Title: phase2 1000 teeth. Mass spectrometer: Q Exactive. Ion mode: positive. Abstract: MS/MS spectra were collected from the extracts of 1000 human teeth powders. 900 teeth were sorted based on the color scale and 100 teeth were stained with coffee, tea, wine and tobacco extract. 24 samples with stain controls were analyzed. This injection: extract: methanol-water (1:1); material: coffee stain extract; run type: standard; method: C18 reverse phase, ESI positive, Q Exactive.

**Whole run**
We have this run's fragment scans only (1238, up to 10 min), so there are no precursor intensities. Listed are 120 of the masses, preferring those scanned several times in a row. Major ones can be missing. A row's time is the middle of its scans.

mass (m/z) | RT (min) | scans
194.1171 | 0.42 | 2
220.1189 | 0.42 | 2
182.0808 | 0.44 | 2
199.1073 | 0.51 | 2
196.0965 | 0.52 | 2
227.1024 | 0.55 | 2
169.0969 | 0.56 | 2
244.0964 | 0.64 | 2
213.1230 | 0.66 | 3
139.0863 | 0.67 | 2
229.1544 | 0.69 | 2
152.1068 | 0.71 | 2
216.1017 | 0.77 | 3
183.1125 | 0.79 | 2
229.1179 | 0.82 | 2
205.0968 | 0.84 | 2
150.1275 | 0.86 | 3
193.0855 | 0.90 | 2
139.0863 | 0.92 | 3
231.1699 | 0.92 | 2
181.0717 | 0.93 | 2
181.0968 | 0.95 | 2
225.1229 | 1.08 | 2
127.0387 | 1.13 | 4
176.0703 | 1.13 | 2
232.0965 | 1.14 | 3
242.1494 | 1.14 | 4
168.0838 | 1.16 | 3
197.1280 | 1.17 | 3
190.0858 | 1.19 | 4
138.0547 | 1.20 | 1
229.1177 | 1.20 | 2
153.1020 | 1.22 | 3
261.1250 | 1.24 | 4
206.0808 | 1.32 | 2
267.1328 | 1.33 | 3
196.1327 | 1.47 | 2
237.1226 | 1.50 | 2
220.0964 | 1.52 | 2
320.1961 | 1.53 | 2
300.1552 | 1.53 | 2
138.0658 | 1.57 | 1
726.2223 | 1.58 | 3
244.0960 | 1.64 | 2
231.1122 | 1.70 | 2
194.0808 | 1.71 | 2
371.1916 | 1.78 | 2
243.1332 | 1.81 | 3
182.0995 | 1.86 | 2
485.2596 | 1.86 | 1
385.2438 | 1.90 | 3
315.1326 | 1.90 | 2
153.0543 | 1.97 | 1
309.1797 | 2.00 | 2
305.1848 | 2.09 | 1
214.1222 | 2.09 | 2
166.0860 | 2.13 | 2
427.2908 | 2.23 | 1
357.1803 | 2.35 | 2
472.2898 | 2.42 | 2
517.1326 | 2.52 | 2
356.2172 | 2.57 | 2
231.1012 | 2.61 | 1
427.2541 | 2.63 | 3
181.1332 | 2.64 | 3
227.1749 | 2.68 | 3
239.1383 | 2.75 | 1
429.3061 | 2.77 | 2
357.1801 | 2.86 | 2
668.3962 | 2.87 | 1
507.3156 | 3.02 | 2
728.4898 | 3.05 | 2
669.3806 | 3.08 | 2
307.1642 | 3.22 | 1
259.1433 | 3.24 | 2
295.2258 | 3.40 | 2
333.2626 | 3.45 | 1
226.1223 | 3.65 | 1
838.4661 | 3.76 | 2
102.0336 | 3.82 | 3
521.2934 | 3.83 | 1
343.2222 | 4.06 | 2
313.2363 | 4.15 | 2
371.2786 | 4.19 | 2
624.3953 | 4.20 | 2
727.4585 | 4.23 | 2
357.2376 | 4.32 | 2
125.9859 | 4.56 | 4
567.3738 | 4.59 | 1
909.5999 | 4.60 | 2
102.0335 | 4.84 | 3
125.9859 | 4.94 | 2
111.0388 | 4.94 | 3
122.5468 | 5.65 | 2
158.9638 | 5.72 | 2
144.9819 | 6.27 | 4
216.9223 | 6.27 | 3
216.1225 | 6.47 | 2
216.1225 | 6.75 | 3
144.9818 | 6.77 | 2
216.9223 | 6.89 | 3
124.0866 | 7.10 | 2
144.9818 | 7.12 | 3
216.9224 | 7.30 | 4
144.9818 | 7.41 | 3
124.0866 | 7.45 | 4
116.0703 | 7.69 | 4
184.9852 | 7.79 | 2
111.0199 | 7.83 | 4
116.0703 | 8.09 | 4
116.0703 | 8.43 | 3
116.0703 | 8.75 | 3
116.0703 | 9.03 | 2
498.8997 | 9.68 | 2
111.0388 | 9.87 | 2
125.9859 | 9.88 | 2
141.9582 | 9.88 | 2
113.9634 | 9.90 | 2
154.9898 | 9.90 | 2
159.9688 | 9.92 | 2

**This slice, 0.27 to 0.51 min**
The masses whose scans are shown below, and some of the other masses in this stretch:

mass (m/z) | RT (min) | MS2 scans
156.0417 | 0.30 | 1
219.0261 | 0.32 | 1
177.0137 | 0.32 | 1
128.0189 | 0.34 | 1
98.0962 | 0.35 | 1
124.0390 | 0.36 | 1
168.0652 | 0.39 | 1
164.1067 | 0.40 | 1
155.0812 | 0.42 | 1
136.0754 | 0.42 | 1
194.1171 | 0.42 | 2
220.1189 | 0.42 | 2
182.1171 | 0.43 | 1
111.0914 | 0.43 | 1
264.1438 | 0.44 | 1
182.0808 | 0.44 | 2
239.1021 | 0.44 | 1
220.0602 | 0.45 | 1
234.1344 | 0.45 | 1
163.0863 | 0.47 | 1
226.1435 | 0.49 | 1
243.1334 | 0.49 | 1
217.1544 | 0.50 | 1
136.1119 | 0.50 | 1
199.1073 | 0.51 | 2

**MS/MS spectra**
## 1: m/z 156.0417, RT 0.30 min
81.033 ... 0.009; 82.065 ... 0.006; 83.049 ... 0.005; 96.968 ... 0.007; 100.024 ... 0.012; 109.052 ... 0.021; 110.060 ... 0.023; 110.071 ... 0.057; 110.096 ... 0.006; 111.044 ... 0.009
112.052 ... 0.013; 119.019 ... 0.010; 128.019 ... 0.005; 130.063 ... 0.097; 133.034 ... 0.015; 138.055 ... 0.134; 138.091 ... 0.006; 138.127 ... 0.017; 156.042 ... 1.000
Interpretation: Best ion formula, uncertain: C5H11KNO2+. This ion alone may not settle the call.

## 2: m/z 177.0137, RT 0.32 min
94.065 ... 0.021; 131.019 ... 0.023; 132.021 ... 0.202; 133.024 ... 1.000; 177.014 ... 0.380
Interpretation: Best ion formula, uncertain: C4H5N2O6+.
Assigned peaks: 133.024: C3H5N2O4+ (CO2 lost); 177.014: C4H5N2O6+ precursor

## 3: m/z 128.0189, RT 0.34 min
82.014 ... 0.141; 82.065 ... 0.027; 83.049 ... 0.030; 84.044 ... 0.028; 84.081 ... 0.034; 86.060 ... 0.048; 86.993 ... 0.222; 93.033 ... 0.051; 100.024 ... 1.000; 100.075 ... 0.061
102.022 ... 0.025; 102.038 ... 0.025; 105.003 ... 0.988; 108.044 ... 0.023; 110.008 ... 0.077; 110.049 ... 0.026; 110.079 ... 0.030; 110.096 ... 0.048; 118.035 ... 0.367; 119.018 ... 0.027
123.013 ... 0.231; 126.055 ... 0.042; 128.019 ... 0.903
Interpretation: Reads as magnesium adduct ion (MgC3H6NO3+).

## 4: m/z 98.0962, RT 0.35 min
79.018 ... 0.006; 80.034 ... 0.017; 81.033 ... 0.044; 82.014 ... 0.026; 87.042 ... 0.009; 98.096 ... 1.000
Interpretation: Best ion formula, uncertain: C6H12N+.

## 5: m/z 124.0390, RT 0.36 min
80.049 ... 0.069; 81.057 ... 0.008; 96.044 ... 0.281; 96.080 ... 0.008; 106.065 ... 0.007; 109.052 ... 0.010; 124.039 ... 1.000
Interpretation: Likely formula C6H5NO2 ([M+H]+, ion C6H6NO2+).
Assigned peaks: 80.049: C5H6N+ (CO2 lost); 96.044: C5H6NO+ (CO lost); 124.039: C6H6NO2+ precursor
Candidates for C6H5NO2 [M+H]+, with the chance of each: 5-iminocyclohex-3-ene-1,2-dione, N=C1C=CC(=O)C(=O)C1 0.06; 6-iminocyclohex-3-ene-1,2-dione, N=C1CC=CC(=O)C1=O 0.06; not listed 0.88

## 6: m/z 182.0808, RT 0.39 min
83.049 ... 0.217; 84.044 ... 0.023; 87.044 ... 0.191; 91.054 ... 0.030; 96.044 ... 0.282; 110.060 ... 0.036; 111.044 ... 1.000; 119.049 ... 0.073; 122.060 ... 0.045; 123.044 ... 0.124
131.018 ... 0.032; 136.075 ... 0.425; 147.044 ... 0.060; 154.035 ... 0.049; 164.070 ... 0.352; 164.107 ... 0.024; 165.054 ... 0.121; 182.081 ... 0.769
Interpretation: Composition C9H12NO3+; not identified further.
Assigned peaks: 83.049: C5H7O+ (C4H5NO2 lost); 87.044: C4H7O2+ (C5H5NO lost); 96.044: C5H6NO+ (C4H6O2 lost); 111.044: C6H7O2+ (C3H5NO lost); 119.049: C8H7O+ (CH5NO2 lost); 122.060: C7H8NO+ (C2H4O2 lost); 123.044: C7H7O2+ (C2H5NO lost); 136.075: C8H10NO+ (CH2O2 lost); 147.044: C9H7O2+ (H2O + NH3 lost); 164.070: C9H10NO2+ (H2O lost); 165.054: C9H9O3+ (NH3 lost); 182.081: C9H12NO3+ precursor

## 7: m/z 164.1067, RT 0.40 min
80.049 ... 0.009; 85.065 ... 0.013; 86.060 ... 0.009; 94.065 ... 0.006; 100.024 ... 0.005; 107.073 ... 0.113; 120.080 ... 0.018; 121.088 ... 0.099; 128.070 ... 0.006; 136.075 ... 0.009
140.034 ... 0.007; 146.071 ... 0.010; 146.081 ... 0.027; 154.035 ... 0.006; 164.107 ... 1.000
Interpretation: Likely formula C10H13NO ([M+H]+, ion C10H14NO+).
Assigned peaks: 80.049: C5H6N+ (C5H8O lost); 85.065: C5H9O+ (C5H5N lost); 86.060: C4H8NO+ (C6H6 lost); 94.065: C6H8N+ (C4H6O lost); 107.073: C7H9N+•; 120.080: C8H10N+ (C2H4O lost); 121.088: C8H11N+•; 136.075: C8H10NO+ (C2H4 lost); 164.107: C10H14NO+ precursor
Candidates for C10H13NO [M+H]+, with the chance of each: 1-(5-ethyl-2-pyridinyl)propan-2-one, CCc1ccc(CC(C)=O)nc1 0.12; not listed 0.88

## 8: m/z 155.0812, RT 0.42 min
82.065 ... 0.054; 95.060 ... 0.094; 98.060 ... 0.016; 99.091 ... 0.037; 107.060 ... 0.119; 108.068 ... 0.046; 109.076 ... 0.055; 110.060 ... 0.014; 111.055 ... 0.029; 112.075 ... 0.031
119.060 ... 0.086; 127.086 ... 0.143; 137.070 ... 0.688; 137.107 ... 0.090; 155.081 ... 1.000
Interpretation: Likely formula C7H10N2O2 ([M+H]+, ion C7H11N2O2+). This scan alone may not settle the call.
Assigned peaks: 82.065: C5H8N+ (C2H3NO2 lost); 95.060: C5H7N2+ (C2H4O2 lost); 99.091: C5H11N2+ (C2O2 lost); 107.060: C6H7N2+ (CH4O2 lost); 109.076: C6H9N2+ (CH2O2 lost); 111.055: C5H7N2O+ (C2H4O lost); 112.075: C6H10NO+ (HNCO lost); 119.060: C7H7N2+ (2 H2O lost); 127.086: C6H11N2O+ (CO lost); 137.070: C7H9N2O+ (H2O lost); 155.081: C7H11N2O2+ precursor

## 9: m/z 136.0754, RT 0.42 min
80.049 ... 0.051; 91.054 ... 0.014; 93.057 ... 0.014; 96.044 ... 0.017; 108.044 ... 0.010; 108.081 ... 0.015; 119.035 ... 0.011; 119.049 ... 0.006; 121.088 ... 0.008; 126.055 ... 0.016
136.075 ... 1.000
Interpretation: Composition C8H10NO+; not identified further. This scan alone may not settle the call.
Assigned peaks: 80.049: C5H6N+ (C3H4O lost); 91.054: C7H7+ (CH3NO lost); 93.057: C6H7N+•; 96.044: C5H6NO+ (C3H4 lost); 108.044: C6H6NO+ (C2H4 lost); 108.081: C7H10N+ (CO lost); 119.049: C8H7O+ (NH3 lost); 136.075: C8H10NO+ precursor

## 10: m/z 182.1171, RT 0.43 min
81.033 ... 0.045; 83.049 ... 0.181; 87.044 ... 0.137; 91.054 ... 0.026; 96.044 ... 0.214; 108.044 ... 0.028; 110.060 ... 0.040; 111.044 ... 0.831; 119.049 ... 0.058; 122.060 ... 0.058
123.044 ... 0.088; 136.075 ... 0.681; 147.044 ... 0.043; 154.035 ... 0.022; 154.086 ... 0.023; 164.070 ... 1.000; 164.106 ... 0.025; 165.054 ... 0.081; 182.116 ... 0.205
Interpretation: Likely formula C10H15NO2 ([M+H]+, ion C10H16NO2+).
Assigned peaks: 81.033: C5H5O+ (C5H11NO lost); 83.049: C5H7O+ (C5H9NO lost); 87.044: C4H7O2+ (C6H9N lost); 96.044: C5H6NO+ (C5H10O lost); 110.060: C6H8NO+ (C4H8O lost); 111.044: C6H7O2+ (C4H9N lost); 119.049: C8H7O+; 122.060: C7H8NO+ (C3H8O lost); 123.044: C7H7O2+ (C3H9N lost); 136.075: C8H10NO+ (C2H6O lost); 182.116: C10H16NO2+ precursor

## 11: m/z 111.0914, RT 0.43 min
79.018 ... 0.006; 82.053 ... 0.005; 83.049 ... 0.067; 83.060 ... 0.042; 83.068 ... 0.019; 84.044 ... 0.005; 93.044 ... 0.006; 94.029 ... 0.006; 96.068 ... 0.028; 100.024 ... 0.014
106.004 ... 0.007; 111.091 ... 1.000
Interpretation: Composition C6H11N2+; not identified further.

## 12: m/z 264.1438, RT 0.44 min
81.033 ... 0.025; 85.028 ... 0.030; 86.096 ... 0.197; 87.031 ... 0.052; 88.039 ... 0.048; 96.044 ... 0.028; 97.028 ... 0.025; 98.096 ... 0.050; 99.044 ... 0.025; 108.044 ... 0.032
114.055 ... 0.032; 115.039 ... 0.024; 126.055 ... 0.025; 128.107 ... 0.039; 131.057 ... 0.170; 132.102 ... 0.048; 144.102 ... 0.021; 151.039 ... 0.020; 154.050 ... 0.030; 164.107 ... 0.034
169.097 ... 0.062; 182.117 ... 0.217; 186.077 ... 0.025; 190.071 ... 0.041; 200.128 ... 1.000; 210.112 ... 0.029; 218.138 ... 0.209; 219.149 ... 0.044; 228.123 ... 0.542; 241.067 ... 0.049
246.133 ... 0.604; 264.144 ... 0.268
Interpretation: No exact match. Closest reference: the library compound, CC(C)CC(NC(C=O)C(O)C(O)C(O)CO)C(=O)O ([M+H]+ 294.1547), shifted by -30.0106 (-CH2O). Likely C11H21NO6, observed as [M+H]+. The scaffold is a hypothesis.
Assigned peaks: 85.028: C4H5O2+ (C7H17NO4 lost); 86.096: C5H12N+ (C6H10O6 lost); 88.039: C3H6NO2+ (C8H16O4 lost); 97.028: C5H5O2+; 98.096: C6H12N+ (C5H10O6 lost); 99.044: C5H7O2+ (C6H15NO4 lost); 114.055: C5H8NO2+ (C6H14O4 lost); 126.055: C6H8NO2+; 128.107: C7H14NO+ (C4H8O5 lost); 132.102: C6H14NO2+ (C5H8O4 lost); 144.102: C7H14NO2+ (C4H8O4 lost); 164.107: C10H14NO+; 182.117: C10H16NO2+; 190.071: C7H12NO5+ (C4H10O lost); 200.128: C10H18NO3+ (CH2O2 + H2O lost); 210.112: C11H16NO3+ (3 H2O lost); 218.138: C10H20NO4+ (CH2O2 lost); 228.123: C11H18NO4+ (2 H2O lost); 246.133: C11H20NO5+ (H2O lost); 264.144: C11H22NO6+ precursor

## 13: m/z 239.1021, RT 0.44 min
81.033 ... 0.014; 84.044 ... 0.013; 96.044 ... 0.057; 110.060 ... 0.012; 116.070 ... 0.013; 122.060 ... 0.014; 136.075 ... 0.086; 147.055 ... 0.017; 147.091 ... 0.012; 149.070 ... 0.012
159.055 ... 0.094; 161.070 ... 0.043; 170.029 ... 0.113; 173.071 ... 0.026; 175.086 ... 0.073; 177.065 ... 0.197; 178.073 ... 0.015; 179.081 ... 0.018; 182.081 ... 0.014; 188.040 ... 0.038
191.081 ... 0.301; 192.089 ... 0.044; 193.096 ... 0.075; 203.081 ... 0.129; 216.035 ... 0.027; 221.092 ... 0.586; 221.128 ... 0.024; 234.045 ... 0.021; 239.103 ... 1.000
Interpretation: Likely formula C11H14N2O4 ([M+H]+, ion C11H15N2O4+).
Assigned peaks: 96.044: C5H6NO+ (C6H9NO3 lost); 136.075: C8H10NO+ (C3H5NO3 lost); 159.055: C9H7N2O+; 161.070: C9H9N2O+ (C2H6O3 lost); 173.071: C10H9N2O+; 175.086: C10H11N2O+ (CH2O2 + H2O lost); 177.065: C9H9N2O2+ (C2H6O2 lost); 191.081: C10H11N2O2+ (CH4O2 lost); 193.096: C10H13N2O2+ (CH2O2 lost); 203.081: C11H11N2O2+ (2 H2O lost); 221.092: C11H13N2O3+ (H2O lost); 239.103: C11H15N2O4+ precursor

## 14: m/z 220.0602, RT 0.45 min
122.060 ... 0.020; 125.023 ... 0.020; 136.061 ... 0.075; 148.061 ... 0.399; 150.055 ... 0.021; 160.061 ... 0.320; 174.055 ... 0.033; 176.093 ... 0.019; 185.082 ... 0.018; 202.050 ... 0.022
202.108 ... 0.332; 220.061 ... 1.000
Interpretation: By mass alone: 125.023 C6H5O3+. No formula scored well. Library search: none.

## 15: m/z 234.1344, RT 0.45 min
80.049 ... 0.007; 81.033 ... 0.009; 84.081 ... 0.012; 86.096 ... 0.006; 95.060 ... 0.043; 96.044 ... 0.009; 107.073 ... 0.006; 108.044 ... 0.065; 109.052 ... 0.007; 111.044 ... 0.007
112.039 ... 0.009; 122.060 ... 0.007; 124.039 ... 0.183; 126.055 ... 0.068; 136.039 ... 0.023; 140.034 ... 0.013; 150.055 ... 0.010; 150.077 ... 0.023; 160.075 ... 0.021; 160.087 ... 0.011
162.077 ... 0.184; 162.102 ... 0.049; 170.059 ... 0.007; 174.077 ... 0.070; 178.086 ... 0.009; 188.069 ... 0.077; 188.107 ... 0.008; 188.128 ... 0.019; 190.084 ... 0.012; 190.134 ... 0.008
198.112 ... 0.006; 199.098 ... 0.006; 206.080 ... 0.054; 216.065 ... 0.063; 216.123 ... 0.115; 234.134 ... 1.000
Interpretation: Best ion formula, uncertain: C11H16N5O+. The call may need more than this one scan.
Assigned peaks: 81.033: C5H5O+ (C6H11N5 lost); 84.081: C5H10N+ (C6H6N4O lost); 95.060: C5H7N2+ (C6H9N3O lost); 96.044: C5H6NO+ (C6H10N4 lost); 108.044: C6H6NO+ (C5H10N4 lost); 150.077: C6H8N5+ (C5H8O lost); 160.087: C9H10N3+ (C2H6N2O lost); 162.077: C7H8N5+ (C4H8O lost); 162.102: C9H12N3+ (C2H4N2O lost); 174.077: C8H8N5+ (C3H8O lost); 188.069: C9H8N4O+•; 216.123: C11H14N5+ (H2O lost); 234.134: C11H16N5O+ precursor
Candidates for C11H15N5O [M+H]+, with the chance of each: 2-methyl-4-[(9-methylpurin-6-yl)amino]but-2-en-1-ol, CC(=CCNc1ncnc2c1ncn2C)CO 0.23; 2-methyl-4-[(7-methylpurin-6-yl)amino]but-2-en-1-ol, CC(=CCNc1ncnc2ncn(C)c12)CO 0.03; CC(=CCNc1ncn(C)c2ncnc1-2)CO (in silico) 0.03; not listed 0.71

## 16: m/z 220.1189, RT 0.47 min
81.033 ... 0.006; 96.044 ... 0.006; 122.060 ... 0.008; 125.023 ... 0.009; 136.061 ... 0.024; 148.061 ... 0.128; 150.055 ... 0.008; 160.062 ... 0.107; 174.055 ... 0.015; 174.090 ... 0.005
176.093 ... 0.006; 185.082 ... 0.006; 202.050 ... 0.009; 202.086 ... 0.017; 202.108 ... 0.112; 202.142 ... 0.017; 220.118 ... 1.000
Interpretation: Likely Zeatin, CC(=CCNc1nc[nH]c2ncnc1-2)CO (C10H13N5O, [M+H]+).
Assigned peaks: 81.033: C5H5O+ (C5H9N5 lost); 96.044: C5H6NO+ (C5H8N4 lost); 122.060: C7H8NO+ (C3H6N4 lost); 136.061: C5H6N5+ protonated adenine; 148.061: C6H6N5+ (*CNc1nc[nH]c2ncnc1-2); 160.062: C7H6N5+ (C3H8O lost); 176.093: C8H10N5+ (C2H4O lost); 185.082: C10H9N4+ (H2O + NH3 lost); 202.108: C10H12N5+ (H2O lost); 220.118: C10H14N5O+ precursor
Candidates for C10H13N5O [M+H]+, with the chance of each: Zeatin, CC(=CCNc1nc[nH]c2ncnc1-2)CO 0.86; not listed 0.14

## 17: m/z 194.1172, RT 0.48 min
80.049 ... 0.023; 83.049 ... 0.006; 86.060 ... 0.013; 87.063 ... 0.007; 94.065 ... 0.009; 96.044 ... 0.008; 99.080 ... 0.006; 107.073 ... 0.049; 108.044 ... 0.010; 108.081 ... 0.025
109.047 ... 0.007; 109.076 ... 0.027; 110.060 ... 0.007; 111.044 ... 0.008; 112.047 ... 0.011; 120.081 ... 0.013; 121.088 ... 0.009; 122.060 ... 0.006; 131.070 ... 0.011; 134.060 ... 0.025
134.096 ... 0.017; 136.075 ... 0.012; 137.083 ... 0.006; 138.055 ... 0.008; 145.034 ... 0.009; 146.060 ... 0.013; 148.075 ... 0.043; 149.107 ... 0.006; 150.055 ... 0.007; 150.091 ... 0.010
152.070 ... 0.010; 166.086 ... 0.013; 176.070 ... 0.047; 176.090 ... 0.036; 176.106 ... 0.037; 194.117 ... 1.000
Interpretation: Likely formula C11H15NO2 ([M+H]+, ion C11H16NO2+).
Assigned peaks: 80.049: C5H6N+ (C6H10O2 lost); 83.049: C5H7O+ (C6H9NO lost); 86.060: C4H8NO+ (C7H8O lost); 94.065: C6H8N+ (C5H8O2 lost); 96.044: C5H6NO+ (C6H10O lost); 99.080: C6H11O+ (C5H5NO lost); 107.073: C7H9N+•; 108.044: C6H6NO+ (C5H10O lost); 108.081: C7H10N+ (C4H6O2 lost); 110.060: C6H8NO+ (C5H8O lost); 111.044: C6H7O2+ (C5H9N lost); 120.081: C8H10N+ (C3H6O2 lost); 121.088: C8H11N+•; 122.060: C7H8NO+ (C4H8O lost); 134.060: C8H8NO+ (C3H8O lost); 134.096: C9H12N+ (C2H4O2 lost); 136.075: C8H10NO+ (C3H6O lost); 137.083: C8H11NO+•; 138.055: C7H8NO2+ (C4H8 lost); 146.060: C9H8NO+; 148.075: C9H10NO+ (C2H6O lost); 150.055: C8H8NO2+ (C3H8 lost); 150.091: C9H12NO+ (C2H4O lost); 152.070: C8H10NO2+ (C3H6 lost); 166.086: C9H12NO2+ (C2H4 lost); 176.106: C11H14NO+ (H2O lost); 194.117: C11H16NO2+ precursor

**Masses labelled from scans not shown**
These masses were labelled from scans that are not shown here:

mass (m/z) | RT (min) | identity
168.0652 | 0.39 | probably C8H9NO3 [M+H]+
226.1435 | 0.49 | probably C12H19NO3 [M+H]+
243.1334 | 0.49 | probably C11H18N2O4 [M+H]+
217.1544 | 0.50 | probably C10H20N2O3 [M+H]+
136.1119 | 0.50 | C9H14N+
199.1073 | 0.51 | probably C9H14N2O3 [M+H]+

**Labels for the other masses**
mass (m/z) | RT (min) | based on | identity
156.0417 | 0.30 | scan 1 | tentatively C5H11KNO2+
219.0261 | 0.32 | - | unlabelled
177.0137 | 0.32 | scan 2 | tentatively C4H5N2O6+
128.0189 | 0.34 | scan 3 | probably a magnesium adduct ion
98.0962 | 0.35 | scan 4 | tentatively C6H12N+
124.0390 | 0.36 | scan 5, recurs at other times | probably C6H5NO2 [M+H]+ (perhaps background, or a peak's tail)
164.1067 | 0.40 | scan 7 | probably C10H13NO [M+H]+
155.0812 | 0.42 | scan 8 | probably C7H10N2O2 [M+H]+
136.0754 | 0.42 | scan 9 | probably C8H10NO+
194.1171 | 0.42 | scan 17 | probably C11H15NO2 [M+H]+
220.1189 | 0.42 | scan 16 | likely Zeatin, C10H13N5O [M+H]+
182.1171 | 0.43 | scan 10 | probably C10H15NO2 [M+H]+
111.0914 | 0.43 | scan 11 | probably C6H11N2+
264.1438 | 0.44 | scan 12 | probably C11H21NO6 [M+H]+
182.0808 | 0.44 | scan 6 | C9H12NO3+
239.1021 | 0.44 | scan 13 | probably C11H14N2O4 [M+H]+
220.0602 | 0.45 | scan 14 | unlabelled
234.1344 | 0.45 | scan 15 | tentatively C11H16N5O+
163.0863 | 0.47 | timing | probably [M+H-2H2O]+ of the molecule that gives 199.1073 (C9H14N2O3)

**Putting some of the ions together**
- At 0.51 min, 2 masses probably come from one molecule, C9H14N2O3: 199.1073 [M+H]+ and 163.0863 [M+H-2H2O]+.